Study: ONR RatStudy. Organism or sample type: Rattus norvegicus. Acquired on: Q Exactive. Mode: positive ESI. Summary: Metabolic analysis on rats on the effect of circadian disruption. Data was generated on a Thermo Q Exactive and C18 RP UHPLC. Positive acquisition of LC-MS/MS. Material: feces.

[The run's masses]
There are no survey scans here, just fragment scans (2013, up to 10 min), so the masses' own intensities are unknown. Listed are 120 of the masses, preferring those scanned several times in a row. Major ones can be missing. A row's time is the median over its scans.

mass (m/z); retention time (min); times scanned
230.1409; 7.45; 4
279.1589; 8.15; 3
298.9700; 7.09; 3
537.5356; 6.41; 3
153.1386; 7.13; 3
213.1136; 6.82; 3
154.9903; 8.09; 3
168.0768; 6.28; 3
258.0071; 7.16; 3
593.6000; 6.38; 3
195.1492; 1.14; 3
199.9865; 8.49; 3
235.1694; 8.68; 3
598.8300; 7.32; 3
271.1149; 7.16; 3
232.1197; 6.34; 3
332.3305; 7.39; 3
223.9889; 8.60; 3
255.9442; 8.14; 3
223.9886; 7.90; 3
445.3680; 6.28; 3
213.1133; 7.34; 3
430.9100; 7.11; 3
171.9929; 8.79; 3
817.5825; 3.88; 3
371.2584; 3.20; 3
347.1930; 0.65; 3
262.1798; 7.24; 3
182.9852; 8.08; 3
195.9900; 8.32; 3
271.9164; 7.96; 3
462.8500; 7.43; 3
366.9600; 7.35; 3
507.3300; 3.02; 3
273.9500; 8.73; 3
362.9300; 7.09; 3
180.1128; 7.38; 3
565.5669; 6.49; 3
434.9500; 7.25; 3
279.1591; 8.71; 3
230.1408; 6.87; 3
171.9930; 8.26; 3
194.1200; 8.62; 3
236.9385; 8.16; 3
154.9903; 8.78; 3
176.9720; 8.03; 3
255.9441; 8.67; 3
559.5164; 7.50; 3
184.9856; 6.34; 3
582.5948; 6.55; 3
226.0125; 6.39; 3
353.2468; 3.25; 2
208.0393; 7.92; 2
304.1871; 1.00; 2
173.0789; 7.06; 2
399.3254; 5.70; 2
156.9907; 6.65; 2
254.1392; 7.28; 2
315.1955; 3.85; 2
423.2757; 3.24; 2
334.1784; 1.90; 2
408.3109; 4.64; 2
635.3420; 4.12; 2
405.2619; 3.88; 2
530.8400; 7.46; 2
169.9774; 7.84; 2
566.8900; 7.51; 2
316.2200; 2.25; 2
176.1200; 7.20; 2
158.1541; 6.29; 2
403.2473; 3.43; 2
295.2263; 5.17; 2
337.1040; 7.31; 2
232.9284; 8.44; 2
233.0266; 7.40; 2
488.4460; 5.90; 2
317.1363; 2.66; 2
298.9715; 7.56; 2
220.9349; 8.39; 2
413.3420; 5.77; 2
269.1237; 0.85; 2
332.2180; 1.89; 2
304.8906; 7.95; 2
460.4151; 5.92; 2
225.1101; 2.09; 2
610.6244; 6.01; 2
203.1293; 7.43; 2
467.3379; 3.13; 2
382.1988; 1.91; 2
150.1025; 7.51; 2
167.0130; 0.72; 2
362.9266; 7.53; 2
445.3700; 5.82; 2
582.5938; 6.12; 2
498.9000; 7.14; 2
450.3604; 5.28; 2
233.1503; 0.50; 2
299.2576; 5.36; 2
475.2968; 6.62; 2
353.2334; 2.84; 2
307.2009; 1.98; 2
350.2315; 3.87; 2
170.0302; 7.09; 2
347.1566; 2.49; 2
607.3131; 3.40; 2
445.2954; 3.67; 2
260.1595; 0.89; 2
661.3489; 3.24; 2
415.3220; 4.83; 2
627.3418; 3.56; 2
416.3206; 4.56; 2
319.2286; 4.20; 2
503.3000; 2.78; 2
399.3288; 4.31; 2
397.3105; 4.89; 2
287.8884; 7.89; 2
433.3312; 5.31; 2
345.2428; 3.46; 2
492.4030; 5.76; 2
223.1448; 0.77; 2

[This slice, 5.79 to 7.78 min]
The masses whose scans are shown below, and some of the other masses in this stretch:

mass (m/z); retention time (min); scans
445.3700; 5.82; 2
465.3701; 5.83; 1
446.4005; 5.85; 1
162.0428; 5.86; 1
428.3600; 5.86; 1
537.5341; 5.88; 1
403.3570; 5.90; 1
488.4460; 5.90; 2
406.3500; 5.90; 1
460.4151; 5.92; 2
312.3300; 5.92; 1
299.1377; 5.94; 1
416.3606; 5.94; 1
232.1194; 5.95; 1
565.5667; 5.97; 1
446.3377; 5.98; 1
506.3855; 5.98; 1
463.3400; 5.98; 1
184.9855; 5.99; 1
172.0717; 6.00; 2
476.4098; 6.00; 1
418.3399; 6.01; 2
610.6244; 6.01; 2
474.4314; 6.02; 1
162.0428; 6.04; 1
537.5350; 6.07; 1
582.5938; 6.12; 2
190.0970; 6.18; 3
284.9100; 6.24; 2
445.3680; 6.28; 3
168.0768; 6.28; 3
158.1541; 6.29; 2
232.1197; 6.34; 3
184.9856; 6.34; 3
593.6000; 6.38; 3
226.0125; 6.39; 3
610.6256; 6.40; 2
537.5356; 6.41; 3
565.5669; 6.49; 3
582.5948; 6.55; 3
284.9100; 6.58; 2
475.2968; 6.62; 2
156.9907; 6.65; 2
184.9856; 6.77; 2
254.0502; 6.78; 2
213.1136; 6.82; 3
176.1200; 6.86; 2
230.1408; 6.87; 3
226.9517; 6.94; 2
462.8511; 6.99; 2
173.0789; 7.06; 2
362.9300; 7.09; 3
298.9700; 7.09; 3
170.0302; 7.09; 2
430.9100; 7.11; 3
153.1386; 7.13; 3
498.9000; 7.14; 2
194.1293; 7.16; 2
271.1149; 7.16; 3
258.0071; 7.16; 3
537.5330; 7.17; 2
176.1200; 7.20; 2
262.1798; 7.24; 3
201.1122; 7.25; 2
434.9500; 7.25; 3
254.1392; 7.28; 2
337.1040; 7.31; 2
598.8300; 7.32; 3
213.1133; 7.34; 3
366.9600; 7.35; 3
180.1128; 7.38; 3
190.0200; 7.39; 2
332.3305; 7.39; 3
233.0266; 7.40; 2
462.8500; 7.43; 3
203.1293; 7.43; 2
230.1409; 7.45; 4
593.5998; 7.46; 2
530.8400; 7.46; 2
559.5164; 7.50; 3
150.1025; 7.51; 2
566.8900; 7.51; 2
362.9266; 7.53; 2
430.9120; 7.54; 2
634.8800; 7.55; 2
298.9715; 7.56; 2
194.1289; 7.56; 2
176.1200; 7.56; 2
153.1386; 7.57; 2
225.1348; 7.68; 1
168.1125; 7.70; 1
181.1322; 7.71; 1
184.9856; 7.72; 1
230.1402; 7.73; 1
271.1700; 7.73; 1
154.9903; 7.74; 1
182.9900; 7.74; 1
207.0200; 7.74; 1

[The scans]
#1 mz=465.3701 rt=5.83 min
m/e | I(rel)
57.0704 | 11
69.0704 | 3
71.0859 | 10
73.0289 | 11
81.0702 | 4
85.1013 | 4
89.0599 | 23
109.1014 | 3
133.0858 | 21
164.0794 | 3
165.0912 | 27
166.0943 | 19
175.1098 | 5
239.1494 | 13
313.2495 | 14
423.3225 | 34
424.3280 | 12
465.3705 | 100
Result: Ion C30H50NaO2+, likely [M+Na]+ of C30H50O2; structure open. Confidence 0.89. Class: Prenol lipids. This ion alone may not settle the call.
Peak formulas, by exact mass: 57.0704 C4H9+; 69.0704 C5H9+; 71.0859 C5H11+; 73.0289 C3H5O2+; 81.0702 C6H9+; 85.1013 C6H13+; 109.1014 C8H13+; 165.0912 C10H13O2+; 175.1098 C10H16NaO+; 313.2495 C20H34NaO+; 423.3225 C27H44NaO2+ (loss of C3H6); 465.3705 C30H50NaO2+ (precursor)

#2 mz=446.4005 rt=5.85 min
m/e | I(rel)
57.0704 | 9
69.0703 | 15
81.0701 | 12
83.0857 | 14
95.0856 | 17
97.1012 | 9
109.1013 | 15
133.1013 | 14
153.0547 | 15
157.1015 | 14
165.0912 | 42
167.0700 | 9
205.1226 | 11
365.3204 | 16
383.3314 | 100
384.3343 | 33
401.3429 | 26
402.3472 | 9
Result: Precursor loses C2H7N to 401.3429. By mass alone: 157.1015 C12H13+, 133.1013 C10H13+, 109.1013 C8H13+, 97.1012 C7H13+, 95.0856 C7H11+, 83.0857 C6H11+, 81.0701 C6H9+, 69.0703 C5H9+, 57.0704 C4H9+. No confident formula. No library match.

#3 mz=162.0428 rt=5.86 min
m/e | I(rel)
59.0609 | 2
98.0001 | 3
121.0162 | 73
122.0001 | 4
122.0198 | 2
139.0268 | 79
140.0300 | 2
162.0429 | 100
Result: Probably not a sample metabolite as such: calcium adduct ion, CaC2H10N4O2+. Confidence 0.67.

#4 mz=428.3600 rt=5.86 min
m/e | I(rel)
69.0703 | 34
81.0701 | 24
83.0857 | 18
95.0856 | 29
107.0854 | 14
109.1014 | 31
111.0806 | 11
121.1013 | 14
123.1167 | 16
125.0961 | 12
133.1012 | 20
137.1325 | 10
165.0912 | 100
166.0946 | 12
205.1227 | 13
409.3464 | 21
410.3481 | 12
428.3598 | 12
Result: Precursor loses H2O to 410.3481. By mass alone: 137.1325 C10H17+, 133.1012 C10H13+, 123.1167 C9H15+, 121.1013 C9H13+, 109.1014 C8H13+, 107.0854 C8H11+, 95.0856 C7H11+, 83.0857 C6H11+, 81.0701 C6H9+, 69.0703 C5H9+. No confident formula. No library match.

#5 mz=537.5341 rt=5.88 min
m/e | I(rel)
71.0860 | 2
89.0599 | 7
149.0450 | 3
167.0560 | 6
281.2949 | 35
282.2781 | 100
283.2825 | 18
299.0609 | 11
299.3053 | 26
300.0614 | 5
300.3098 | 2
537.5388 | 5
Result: Likely N-[2-(hexadecanoylamino)ethyl]hexadecanamide, CCCCCCCCCCCCCCCC(=O)NCCNC(=O)CCCCCCCCCCCCCCC or a close isomer (C34H68N2O2, [M+H]+). Confidence 0.71.
Peak formulas, by exact mass: 281.2949 C18H37N2+; 282.2781 C18H36NO+; 299.3053 C18H39N2O+; 537.5388 C34H69N2O2+ (precursor)

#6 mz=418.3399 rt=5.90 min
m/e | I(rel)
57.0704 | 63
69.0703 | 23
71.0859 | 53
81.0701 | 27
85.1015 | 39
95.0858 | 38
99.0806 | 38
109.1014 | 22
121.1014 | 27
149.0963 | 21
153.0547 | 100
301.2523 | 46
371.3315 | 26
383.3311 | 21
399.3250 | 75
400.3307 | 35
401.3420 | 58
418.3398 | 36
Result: Tentative composition C27H45O3+. What was isolated is the M+1 isotope of that ion. Confidence 0.69.

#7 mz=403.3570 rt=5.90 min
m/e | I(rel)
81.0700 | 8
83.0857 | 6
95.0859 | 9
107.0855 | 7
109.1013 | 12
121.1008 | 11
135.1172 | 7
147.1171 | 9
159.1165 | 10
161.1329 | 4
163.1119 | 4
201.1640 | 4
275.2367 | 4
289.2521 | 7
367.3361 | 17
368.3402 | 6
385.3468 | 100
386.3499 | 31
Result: Tentative composition C27H47O2+. Confidence 0.76.
Ranked candidates for C27H46O2 [M+H]+: 27% 7alpha-Hydroxycholesterol, CC(C)CCCC(C)C1CCC2C3C(O)C=C4CC(O)CCC4(C)C3CCC12C; 13% CC(C)CCCC(C)C1CCC2(O)C3CC=C4CC(O)CCC4(C)C3CCC12C; 8% 5Alpha-Cholestan-3Beta-Ol-6-One, CC(C)CCCC(C)C1CCC2C3CC(=O)C4CC(O)CCC4(C)C3CCC12C; 5% CCCCCCCCC1CCC2C3CC(=O)C4CC(O)CCC4(C)C3CCC12C; 3% 5a-hydroxy-6-ketocholestane, CC(C)CCCC(C)C1CCC2C3CC(=O)C4(O)CCCCC4(C)C3CCC12C; 44% other
Peak formulas, by exact mass: 81.0700 C6H9+; 83.0857 C6H11+; 95.0859 C7H11+; 107.0855 C8H11+; 109.1013 C8H13+; 121.1008 C9H13+; 135.1172 C10H15+; 147.1171 C11H15+; 159.1165 C12H15+; 161.1329 C12H17+; 163.1119 C11H15O+; 201.1640 C15H21+; 275.2367 C19H31O+; 289.2521 C20H33O+; 367.3361 C27H43+ (loss of 2 H2O); 385.3468 C27H45O+ (loss of H2O)

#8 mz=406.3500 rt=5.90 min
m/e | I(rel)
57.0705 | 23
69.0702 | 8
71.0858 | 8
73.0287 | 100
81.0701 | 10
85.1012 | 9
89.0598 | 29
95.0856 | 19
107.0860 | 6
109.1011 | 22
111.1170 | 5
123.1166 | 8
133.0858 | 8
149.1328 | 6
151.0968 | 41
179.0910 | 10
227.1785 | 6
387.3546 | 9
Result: By mass alone: 149.1328 C11H17+, 123.1166 C9H15+, 111.1170 C8H15+, 109.1011 C8H13+, 107.0860 C8H11+, 95.0856 C7H11+, 89.0598 C4H9O2+, 85.1012 C6H13+, 81.0701 C6H9+, 73.0287 C3H5O2+, 71.0858 C5H11+, 69.0702 C5H9+, 57.0705 C4H9+. Commonly read as 89.0598 (polyethylene glycol unit), though other structures fit. No confident formula. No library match.

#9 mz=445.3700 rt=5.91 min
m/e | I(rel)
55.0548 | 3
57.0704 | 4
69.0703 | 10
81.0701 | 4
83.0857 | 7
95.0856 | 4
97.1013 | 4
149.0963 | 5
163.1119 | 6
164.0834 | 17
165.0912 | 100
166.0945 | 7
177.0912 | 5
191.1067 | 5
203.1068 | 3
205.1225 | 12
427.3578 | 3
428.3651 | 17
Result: Ion C29H49O3+, likely [M+H]+ of C29H48O3; structure open. Confidence 0.88.
Ranked candidates for C29H48O3 [M+H]+: 17% Cc1c(C)c2c(c(C)c1O)CC(=O)C(C)(CCCC(C)CCCC(C)CCCC(C)C)O2; 6% Cc1c(C)c2c(c(C)c1O)CCC(C)(CCCC(C)CCCC(C)CCCC1(C)CO1)O2 (in silico); 77% other
Peak formulas, by exact mass: 69.0703 C5H9+; 83.0857 C6H11+; 97.1013 C7H13+; 149.0963 C10H13O+; 163.1119 C11H15O+; 164.0834 C10H12O2+•; 165.0912 C10H13O2+; 177.0912 C11H13O2+; 191.1067 C12H15O2+; 205.1225 C13H17O2+; 428.3651 C29H48O2+•

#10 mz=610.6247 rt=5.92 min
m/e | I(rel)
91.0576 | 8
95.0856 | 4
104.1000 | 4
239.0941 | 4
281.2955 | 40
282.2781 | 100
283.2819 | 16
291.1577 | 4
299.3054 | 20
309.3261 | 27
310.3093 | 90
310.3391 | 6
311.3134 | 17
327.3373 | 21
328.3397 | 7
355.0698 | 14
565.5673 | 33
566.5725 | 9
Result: Precursor loses C2H7N to 565.5673. Ranked ion formulas (unconfirmed): C38H80N3O2+ 0.45. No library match.

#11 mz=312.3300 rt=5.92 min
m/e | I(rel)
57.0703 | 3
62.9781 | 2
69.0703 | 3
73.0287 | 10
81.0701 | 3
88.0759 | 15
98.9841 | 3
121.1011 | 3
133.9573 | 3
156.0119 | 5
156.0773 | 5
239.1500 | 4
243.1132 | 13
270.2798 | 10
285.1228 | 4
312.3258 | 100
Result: By mass alone: 88.0759 C4H10NO+, 81.0701 C6H9+, 73.0287 C3H5O2+, 69.0703 C5H9+, 57.0703 C4H9+. No confident formula. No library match.

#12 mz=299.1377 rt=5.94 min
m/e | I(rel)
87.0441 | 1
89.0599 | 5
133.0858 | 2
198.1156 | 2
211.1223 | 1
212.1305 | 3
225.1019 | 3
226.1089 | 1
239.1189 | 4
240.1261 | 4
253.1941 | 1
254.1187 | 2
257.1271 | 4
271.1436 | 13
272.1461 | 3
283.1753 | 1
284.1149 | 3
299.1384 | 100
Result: Ion C17H19N2O3+, likely [M+H]+ of C17H18N2O3; structure open. Confidence 0.89.
Peak formulas, by exact mass: 87.0441 C4H7O2+; 198.1156 C13H14N2+•; 211.1223 C14H15N2+ (loss of C3H4O3); 212.1305 C14H16N2+•; 225.1019 C14H13N2O+ (loss of C3H6O2); 239.1189 C15H15N2O+ (loss of C2H4O2); 240.1261 C15H16N2O+•; 254.1187 C16H16NO2+ (loss of CH3NO); 271.1436 C16H19N2O2+ (loss of CO); 284.1149 C16H16N2O3+•; 299.1384 C17H19N2O3+ (precursor)

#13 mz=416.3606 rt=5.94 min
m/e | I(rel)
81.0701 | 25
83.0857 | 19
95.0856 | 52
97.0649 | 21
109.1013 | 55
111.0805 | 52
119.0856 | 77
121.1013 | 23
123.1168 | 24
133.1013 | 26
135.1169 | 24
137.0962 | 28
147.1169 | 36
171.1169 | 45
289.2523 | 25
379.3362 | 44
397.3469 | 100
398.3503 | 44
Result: Tentative composition C28H47O2+. What was isolated is the M+1 isotope of that ion. Confidence 0.83.

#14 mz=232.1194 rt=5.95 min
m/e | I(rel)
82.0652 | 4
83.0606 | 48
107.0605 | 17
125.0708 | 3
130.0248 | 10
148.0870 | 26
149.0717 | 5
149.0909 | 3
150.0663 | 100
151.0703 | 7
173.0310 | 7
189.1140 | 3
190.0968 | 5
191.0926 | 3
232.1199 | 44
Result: Ion C11H14N5O+, likely [M+H]+ of C11H13N5O; structure open. Confidence 0.84.
Peak formulas, by exact mass: 83.0606 C4H7N2+; 107.0605 C6H7N2+; 148.0870 C8H10N3+ (loss of C3H4N2O); 149.0717 C8H9N2O+ (loss of C3H5N3); 150.0663 C7H8N3O+ (loss of C4H6N2); 190.0968 C10H12N3O+ (loss of CH2N2); 232.1199 C11H14N5O+ (precursor)

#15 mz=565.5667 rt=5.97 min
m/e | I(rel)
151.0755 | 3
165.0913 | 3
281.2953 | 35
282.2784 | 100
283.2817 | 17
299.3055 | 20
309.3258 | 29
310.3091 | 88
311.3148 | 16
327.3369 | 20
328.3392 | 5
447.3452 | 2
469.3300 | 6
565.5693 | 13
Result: Likely N-[2-(hexadecanoylamino)ethyl]octadecanamide, CCCCCCCCCCCCCCCCCC(=O)NCCNC(=O)CCCCCCCCCCCCCCC or a close isomer (C36H72N2O2, [M+H]+). Confidence 0.73.
Peak formulas, by exact mass: 281.2953 C18H37N2+; 282.2784 C18H36NO+; 299.3055 C18H39N2O+; 309.3258 C20H41N2+; 310.3091 C20H40NO+; 327.3369 C20H43N2O+; 565.5693 C36H73N2O2+ (precursor)

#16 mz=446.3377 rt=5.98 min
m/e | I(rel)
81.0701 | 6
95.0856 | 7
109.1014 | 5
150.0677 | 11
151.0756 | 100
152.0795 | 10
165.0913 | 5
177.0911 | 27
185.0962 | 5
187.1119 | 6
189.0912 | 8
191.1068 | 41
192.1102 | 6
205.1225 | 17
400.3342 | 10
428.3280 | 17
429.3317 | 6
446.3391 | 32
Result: Precursor loses H2O to 428.3280. Ranked ion formulas (unconfirmed): C26H44N3O3+ 0.87; C24H49NO4P+ 0.12. The first would be C26H43N3O3 as [M+H]+. Assuming C26H44N3O3+: assigned ions: 428.3280 C26H42N3O2+, 400.3342 C25H42N3O+, 205.1225 C13H17O2+, 191.1068 C12H15O2+, 189.0912 C12H13O2+, 187.1119 C13H15O+, 185.0962 C13H13O+, 177.0911 C11H13O2+, 165.0913 C10H13O2+, 151.0756 C9H11O2+, 109.1014 C8H13+, 95.0856 C7H11+, 81.0701 C6H9+. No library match.

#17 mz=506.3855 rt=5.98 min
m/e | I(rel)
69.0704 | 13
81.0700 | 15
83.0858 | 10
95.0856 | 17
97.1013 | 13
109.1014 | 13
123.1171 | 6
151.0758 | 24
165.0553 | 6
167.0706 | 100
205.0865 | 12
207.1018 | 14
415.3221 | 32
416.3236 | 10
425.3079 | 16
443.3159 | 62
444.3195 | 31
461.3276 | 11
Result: Tentative composition C30H52NO5+. Confidence 0.78.
Peak formulas, by exact mass: 69.0704 C5H9+; 81.0700 C6H9+; 83.0858 C6H11+; 95.0856 C7H11+; 97.1013 C7H13+; 109.1014 C8H13+; 123.1171 C9H15+; 151.0758 C9H11O2+; 165.0553 C9H9O3+; 167.0706 C9H11O3+; 205.0865 C12H13O3+; 207.1018 C12H15O3+; 415.3221 C27H43O3+ (loss of C3H9NO2); 425.3079 C28H41O3+; 443.3159 C28H43O4+; 461.3276 C28H45O5+ (loss of C2H7N)

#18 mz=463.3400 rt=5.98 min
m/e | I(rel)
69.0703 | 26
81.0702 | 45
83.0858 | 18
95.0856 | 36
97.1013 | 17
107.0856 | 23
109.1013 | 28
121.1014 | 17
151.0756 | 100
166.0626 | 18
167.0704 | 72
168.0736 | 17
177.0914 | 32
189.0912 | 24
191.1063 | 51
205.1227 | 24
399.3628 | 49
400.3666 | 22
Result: Tentative composition C28H47O5+. This spectrum alone may not be enough to confirm it. Confidence 0.55.
Peak formulas, by exact mass: 69.0703 C5H9+; 81.0702 C6H9+; 83.0858 C6H11+; 95.0856 C7H11+; 97.1013 C7H13+; 107.0856 C8H11+; 109.1013 C8H13+; 121.1014 C9H13+; 151.0756 C9H11O2+; 166.0626 C9H10O3+•; 167.0704 C9H11O3+; 177.0914 C11H13O2+; 189.0912 C12H13O2+; 191.1063 C12H15O2+; 205.1227 C13H17O2+

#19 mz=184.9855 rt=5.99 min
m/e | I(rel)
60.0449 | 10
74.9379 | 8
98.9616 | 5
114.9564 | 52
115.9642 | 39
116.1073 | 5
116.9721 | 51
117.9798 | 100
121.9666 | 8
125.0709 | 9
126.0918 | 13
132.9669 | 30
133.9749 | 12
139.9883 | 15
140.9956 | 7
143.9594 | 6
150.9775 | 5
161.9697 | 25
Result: Likely inorganic or metal-containing ion. Confidence 0.80.

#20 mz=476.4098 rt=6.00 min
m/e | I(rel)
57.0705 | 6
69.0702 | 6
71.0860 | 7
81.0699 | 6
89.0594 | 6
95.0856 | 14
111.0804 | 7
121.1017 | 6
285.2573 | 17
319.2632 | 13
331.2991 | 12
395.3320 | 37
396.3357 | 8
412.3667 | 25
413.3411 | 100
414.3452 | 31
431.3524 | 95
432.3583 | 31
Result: Tentative composition C30H54NO3+. Confidence 0.88.
Peak formulas, by exact mass: 57.0705 C4H9+; 69.0702 C5H9+; 71.0860 C5H11+; 81.0699 C6H9+; 95.0856 C7H11+; 111.0804 C7H11O+; 121.1017 C9H13+; 285.2573 C21H33+; 319.2632 C21H35O2+; 331.2991 C23H39O+; 395.3320 C28H43O+; 413.3411 C28H45O2+; 431.3524 C28H47O3+ (loss of C2H7N)

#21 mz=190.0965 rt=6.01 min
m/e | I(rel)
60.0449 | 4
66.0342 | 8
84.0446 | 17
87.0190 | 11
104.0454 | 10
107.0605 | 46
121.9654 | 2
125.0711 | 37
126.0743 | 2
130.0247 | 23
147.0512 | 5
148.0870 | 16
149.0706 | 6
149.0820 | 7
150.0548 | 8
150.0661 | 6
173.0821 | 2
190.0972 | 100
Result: Tentative composition C10H12N3O+. This scan alone may not settle the call. Confidence 0.73.
Ranked candidates for C10H11N3O [M+H]+: 14% Cc1cc(C)n2c(=O)cc(C)nc2n1 (in silico); 86% other
Peak formulas, by exact mass: 60.0449 C2H6NO+; 66.0342 C4H4N+; 84.0446 C4H6NO+; 107.0605 C6H7N2+ (loss of C4H5NO); 125.0711 C6H9N2O+ (loss of C4H3N); 148.0870 C8H10N3+ (loss of C2H2O); 149.0706 C8H9N2O+ (loss of C2H3N); 150.0661 C7H8N3O+ (loss of C3H4); 190.0972 C10H12N3O+ (precursor)

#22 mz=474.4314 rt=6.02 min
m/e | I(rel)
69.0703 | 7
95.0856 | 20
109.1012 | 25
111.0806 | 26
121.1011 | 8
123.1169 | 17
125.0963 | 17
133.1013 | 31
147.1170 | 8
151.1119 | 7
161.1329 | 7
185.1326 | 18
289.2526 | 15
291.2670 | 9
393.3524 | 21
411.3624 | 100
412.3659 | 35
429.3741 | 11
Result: Ion C31H56NO2+, likely [M+NH4]+ of C31H52O2; structure open. Confidence 0.73.
Peak formulas, by exact mass: 69.0703 C5H9+; 95.0856 C7H11+; 109.1012 C8H13+; 111.0806 C7H11O+; 121.1011 C9H13+; 123.1169 C9H15+; 125.0963 C8H13O+; 133.1013 C10H13+; 147.1170 C11H15+; 151.1119 C10H15O+; 161.1329 C12H17+; 185.1326 C14H17+; 289.2526 C20H33O+; 291.2670 C20H35O+; 393.3524 C29H45+; 411.3624 C29H47O+; 429.3741 C29H49O2+ (loss of C2H7N)

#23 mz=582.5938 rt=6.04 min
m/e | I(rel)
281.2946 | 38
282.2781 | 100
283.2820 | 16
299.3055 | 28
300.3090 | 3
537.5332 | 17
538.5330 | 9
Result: Likely N-[2-(hexadecanoylamino)ethyl]octadecanamide, CCCCCCCCCCCCCCCCCC(=O)NCCNC(=O)CCCCCCCCCCCCCCC or a close isomer (C36H72N2O2, [M+NH4]+). Confidence 0.72.
Peak formulas, by exact mass: 281.2946 C18H37N2+; 282.2781 C18H36NO+; 299.3055 C18H39N2O+; 537.5332 C34H69N2O2+ (loss of C2H7N); 538.5330 C33H68N3O2+ (loss of C3H8)

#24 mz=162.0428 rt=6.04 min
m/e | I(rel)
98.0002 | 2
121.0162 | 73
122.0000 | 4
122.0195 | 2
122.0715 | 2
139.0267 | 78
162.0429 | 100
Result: Probably not a sample metabolite as such: calcium adduct ion, CaC2H10N4O2+. Confidence 0.67.

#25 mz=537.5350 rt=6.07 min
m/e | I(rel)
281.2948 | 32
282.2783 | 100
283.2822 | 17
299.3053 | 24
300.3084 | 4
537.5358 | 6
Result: Tentatively N-[2-(hexadecanoylamino)ethyl]hexadecanamide, CCCCCCCCCCCCCCCC(=O)NCCNC(=O)CCCCCCCCCCCCCCC or a related isomer (C34H68N2O2, [M+H]+). Confidence 0.68.
Peak formulas, by exact mass: 281.2948 C18H37N2+; 282.2783 C18H36NO+; 299.3053 C18H39N2O+; 537.5358 C34H69N2O2+ (precursor)

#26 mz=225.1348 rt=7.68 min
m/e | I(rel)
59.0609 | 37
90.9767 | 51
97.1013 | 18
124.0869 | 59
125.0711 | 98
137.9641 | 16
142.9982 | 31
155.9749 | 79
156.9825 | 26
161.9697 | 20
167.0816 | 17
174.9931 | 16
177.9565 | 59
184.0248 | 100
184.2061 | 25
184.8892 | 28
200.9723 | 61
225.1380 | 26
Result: Tentative composition C10H17N4O2+. This ion alone may not settle the call. Some main peaks are unassigned, so the spectrum may be mixed.

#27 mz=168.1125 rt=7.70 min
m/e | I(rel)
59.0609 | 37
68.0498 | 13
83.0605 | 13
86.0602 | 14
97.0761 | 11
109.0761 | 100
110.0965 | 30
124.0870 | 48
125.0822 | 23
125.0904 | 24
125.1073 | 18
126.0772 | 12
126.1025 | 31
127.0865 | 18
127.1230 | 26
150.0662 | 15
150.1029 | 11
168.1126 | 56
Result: Ion C8H14N3O+, likely [M+H]+ of C8H13N3O; structure open. Confidence 0.84.
Peak formulas, by exact mass: 59.0609 C2H7N2+; 68.0498 C4H6N+; 83.0605 C4H7N2+ (loss of C4H7NO); 86.0602 C4H8NO+ (loss of C4H6N2); 97.0761 C5H9N2+ (loss of C3H5NO); 109.0761 C6H9N2+ (loss of C2H5NO); 110.0965 C7H12N+ (loss of CH2N2O); 124.0870 C6H10N3+ (loss of C2H4O); 125.1073 C7H13N2+ (loss of HNCO); 126.1025 C6H12N3+ (loss of C2H2O); 127.0865 C6H11N2O+ (loss of C2H3N); 150.1029 C8H12N3+ (loss of H2O); 168.1126 C8H14N3O+ (precursor)

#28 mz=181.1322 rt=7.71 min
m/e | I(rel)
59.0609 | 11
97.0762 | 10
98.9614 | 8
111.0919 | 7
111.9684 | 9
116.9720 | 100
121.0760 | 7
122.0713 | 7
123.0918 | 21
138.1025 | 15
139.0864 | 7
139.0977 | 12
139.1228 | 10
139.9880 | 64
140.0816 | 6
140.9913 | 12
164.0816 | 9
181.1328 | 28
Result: By mass alone: 139.1228 C8H15N2+, 139.0977 C6H11N4+, 138.1025 C7H12N3+, 123.0918 C7H11N2+, 122.0713 C6H8N3+, 121.0760 C7H9N2+, 111.0919 C6H11N2+, 97.0762 C5H9N2+, 59.0609 C2H7N2+. No confident formula. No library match.

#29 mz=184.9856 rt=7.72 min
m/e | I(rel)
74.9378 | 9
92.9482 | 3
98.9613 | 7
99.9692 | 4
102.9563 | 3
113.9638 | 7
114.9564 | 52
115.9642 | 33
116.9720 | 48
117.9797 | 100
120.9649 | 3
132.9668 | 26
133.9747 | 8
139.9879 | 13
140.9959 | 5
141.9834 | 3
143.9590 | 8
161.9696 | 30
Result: Likely inorganic or metal-containing ion. Confidence 0.80.

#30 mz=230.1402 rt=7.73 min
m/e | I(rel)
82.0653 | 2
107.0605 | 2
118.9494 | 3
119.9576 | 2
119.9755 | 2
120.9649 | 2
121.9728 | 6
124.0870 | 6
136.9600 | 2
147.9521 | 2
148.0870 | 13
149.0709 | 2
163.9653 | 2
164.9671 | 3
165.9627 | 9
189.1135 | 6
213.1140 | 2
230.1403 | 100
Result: Ion formula C12H16N5+; adduct and structure open. This scan alone may not settle the call.

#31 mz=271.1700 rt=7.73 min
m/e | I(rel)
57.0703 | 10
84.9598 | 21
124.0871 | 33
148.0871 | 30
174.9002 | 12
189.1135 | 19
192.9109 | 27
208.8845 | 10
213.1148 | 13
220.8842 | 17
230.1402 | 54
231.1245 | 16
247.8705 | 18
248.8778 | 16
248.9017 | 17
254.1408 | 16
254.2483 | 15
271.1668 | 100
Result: By mass alone: 57.0703 C4H9+. No confident formula. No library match.

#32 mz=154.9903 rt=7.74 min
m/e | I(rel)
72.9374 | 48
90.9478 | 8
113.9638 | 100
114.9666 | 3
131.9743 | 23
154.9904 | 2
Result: Likely inorganic or metal-containing ion. Confidence 0.80.

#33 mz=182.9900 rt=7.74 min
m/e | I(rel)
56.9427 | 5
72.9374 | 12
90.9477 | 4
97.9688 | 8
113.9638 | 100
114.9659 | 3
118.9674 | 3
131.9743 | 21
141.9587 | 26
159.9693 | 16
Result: Likely inorganic or metal-containing ion. Confidence 0.80.

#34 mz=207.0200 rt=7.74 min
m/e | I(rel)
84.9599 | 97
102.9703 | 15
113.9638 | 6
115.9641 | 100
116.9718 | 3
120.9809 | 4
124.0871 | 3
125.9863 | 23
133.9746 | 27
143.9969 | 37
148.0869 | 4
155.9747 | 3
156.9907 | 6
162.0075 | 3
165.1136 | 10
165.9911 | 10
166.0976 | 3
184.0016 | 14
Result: Likely inorganic or metal-containing ion. Confidence 0.80.

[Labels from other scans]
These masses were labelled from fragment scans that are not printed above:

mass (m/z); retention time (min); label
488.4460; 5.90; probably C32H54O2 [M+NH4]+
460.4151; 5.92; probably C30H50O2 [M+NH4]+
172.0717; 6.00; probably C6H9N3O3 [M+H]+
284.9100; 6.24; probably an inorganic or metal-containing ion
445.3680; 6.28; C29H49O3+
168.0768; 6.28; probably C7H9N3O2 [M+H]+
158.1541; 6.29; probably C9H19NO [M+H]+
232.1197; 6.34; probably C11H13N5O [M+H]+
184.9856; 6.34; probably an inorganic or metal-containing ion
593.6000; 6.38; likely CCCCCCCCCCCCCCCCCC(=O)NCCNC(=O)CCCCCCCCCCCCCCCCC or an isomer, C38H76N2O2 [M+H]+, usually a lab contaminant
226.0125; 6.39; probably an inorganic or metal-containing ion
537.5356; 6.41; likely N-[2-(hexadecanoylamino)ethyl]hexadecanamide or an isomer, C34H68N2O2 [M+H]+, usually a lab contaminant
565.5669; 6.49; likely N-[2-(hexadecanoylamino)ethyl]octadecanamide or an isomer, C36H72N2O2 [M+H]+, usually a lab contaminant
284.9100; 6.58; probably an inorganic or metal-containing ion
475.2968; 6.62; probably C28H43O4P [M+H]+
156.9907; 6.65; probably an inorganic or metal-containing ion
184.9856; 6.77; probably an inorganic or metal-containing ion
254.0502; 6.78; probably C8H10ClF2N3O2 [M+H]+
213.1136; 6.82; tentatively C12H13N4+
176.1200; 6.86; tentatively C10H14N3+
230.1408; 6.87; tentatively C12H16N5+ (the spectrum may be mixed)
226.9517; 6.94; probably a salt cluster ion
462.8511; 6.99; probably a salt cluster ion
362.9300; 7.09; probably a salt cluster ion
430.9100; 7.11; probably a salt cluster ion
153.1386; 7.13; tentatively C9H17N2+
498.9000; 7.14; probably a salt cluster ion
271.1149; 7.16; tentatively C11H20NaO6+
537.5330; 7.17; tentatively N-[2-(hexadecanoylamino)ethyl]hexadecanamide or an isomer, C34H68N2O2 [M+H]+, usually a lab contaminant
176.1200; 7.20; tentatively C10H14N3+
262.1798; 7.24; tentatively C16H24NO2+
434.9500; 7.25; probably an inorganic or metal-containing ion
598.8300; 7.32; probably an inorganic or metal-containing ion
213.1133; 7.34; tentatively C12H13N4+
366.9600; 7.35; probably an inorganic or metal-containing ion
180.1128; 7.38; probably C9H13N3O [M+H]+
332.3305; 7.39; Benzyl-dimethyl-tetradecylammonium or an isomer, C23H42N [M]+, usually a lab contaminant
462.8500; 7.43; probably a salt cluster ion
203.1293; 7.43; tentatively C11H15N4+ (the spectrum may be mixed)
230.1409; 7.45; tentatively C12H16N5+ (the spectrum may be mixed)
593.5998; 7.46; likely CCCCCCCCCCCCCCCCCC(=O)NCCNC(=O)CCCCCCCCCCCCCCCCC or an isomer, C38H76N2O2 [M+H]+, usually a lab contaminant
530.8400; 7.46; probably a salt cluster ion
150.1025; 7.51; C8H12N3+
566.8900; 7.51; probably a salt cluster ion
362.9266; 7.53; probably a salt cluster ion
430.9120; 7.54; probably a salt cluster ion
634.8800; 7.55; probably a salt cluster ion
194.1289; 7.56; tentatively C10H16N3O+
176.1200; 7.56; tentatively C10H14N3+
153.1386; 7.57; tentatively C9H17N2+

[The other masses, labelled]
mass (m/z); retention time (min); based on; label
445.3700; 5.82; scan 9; probably C29H48O3 [M+H]+
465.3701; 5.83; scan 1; probably C30H50O2 [M+Na]+
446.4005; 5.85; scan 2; not assigned
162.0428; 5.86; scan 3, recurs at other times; probably a calcium adduct ion (perhaps background, or a peak's tail)
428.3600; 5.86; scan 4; not assigned
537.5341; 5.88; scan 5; likely N-[2-(hexadecanoylamino)ethyl]hexadecanamide or an isomer, C34H68N2O2 [M+H]+, usually a lab contaminant
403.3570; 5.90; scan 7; tentatively C27H47O2+
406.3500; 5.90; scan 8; not assigned
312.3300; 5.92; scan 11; not assigned
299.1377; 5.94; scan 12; probably C17H18N2O3 [M+H]+
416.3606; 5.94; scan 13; perhaps an isotope peak of C28H47O2+
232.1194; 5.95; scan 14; probably C11H13N5O [M+H]+
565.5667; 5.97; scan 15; likely N-[2-(hexadecanoylamino)ethyl]octadecanamide or an isomer, C36H72N2O2 [M+H]+, usually a lab contaminant
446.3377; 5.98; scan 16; not assigned
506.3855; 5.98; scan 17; tentatively C30H52NO5+
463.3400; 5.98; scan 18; tentatively C28H47O5+
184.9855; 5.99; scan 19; probably an inorganic or metal-containing ion
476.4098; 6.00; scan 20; tentatively C30H54NO3+
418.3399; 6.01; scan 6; perhaps an isotope peak of C27H45O3+
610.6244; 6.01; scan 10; not assigned
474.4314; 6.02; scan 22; probably C31H52O2 [M+NH4]+
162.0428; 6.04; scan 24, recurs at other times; probably a calcium adduct ion (perhaps background, or a peak's tail)
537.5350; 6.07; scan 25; tentatively N-[2-(hexadecanoylamino)ethyl]hexadecanamide or an isomer, C34H68N2O2 [M+H]+, usually a lab contaminant
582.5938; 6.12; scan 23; likely N-[2-(hexadecanoylamino)ethyl]octadecanamide or an isomer, C36H72N2O2 [M+NH4]+, usually a lab contaminant
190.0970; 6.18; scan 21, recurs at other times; tentatively C10H12N3O+ (perhaps background, or a peak's tail)
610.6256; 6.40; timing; probably [M+NH4]+ of the molecule that gives 593.6000 (C38H76N2O2), usually a lab contaminant
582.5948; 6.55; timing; probably [M+NH4]+ of the molecule that gives 565.5669 (likely N-[2-(hexadecanoylamino)ethyl]octadecanamide or an isomer), usually a lab contaminant
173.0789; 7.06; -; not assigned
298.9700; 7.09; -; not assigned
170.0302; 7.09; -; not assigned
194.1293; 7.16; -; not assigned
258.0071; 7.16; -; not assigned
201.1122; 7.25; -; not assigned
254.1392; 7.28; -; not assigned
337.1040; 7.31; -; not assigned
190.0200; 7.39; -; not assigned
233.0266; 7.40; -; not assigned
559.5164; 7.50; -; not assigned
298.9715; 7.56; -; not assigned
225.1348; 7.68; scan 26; tentatively C10H17N4O2+ (the spectrum may be mixed)
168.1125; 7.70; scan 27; probably C8H13N3O [M+H]+
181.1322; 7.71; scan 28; not assigned
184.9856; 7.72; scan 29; probably an inorganic or metal-containing ion
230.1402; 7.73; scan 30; probably C12H16N5+
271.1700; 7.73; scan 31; not assigned
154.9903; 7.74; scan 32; probably an inorganic or metal-containing ion
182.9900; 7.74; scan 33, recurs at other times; probably an inorganic or metal-containing ion (perhaps background, or a peak's tail)
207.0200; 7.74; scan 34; probably an inorganic or metal-containing ion

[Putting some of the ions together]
- At 6.38 min, 2 masses probably come from one molecule, likely CCCCCCCCCCCCCCCCCC(=O)NCCNC(=O)CCCCCCCCCCCCCCCCC or an isomer (C38H76N2O2), usually a lab contaminant: 593.6000 [M+H]+ and 610.6256 [M+NH4]+.
- At 6.49 min, 2 masses probably come from one molecule, likely N-[2-(hexadecanoylamino)ethyl]octadecanamide or an isomer (C36H72N2O2), usually a lab contaminant: 565.5669 [M+H]+ and 582.5948 [M+NH4]+.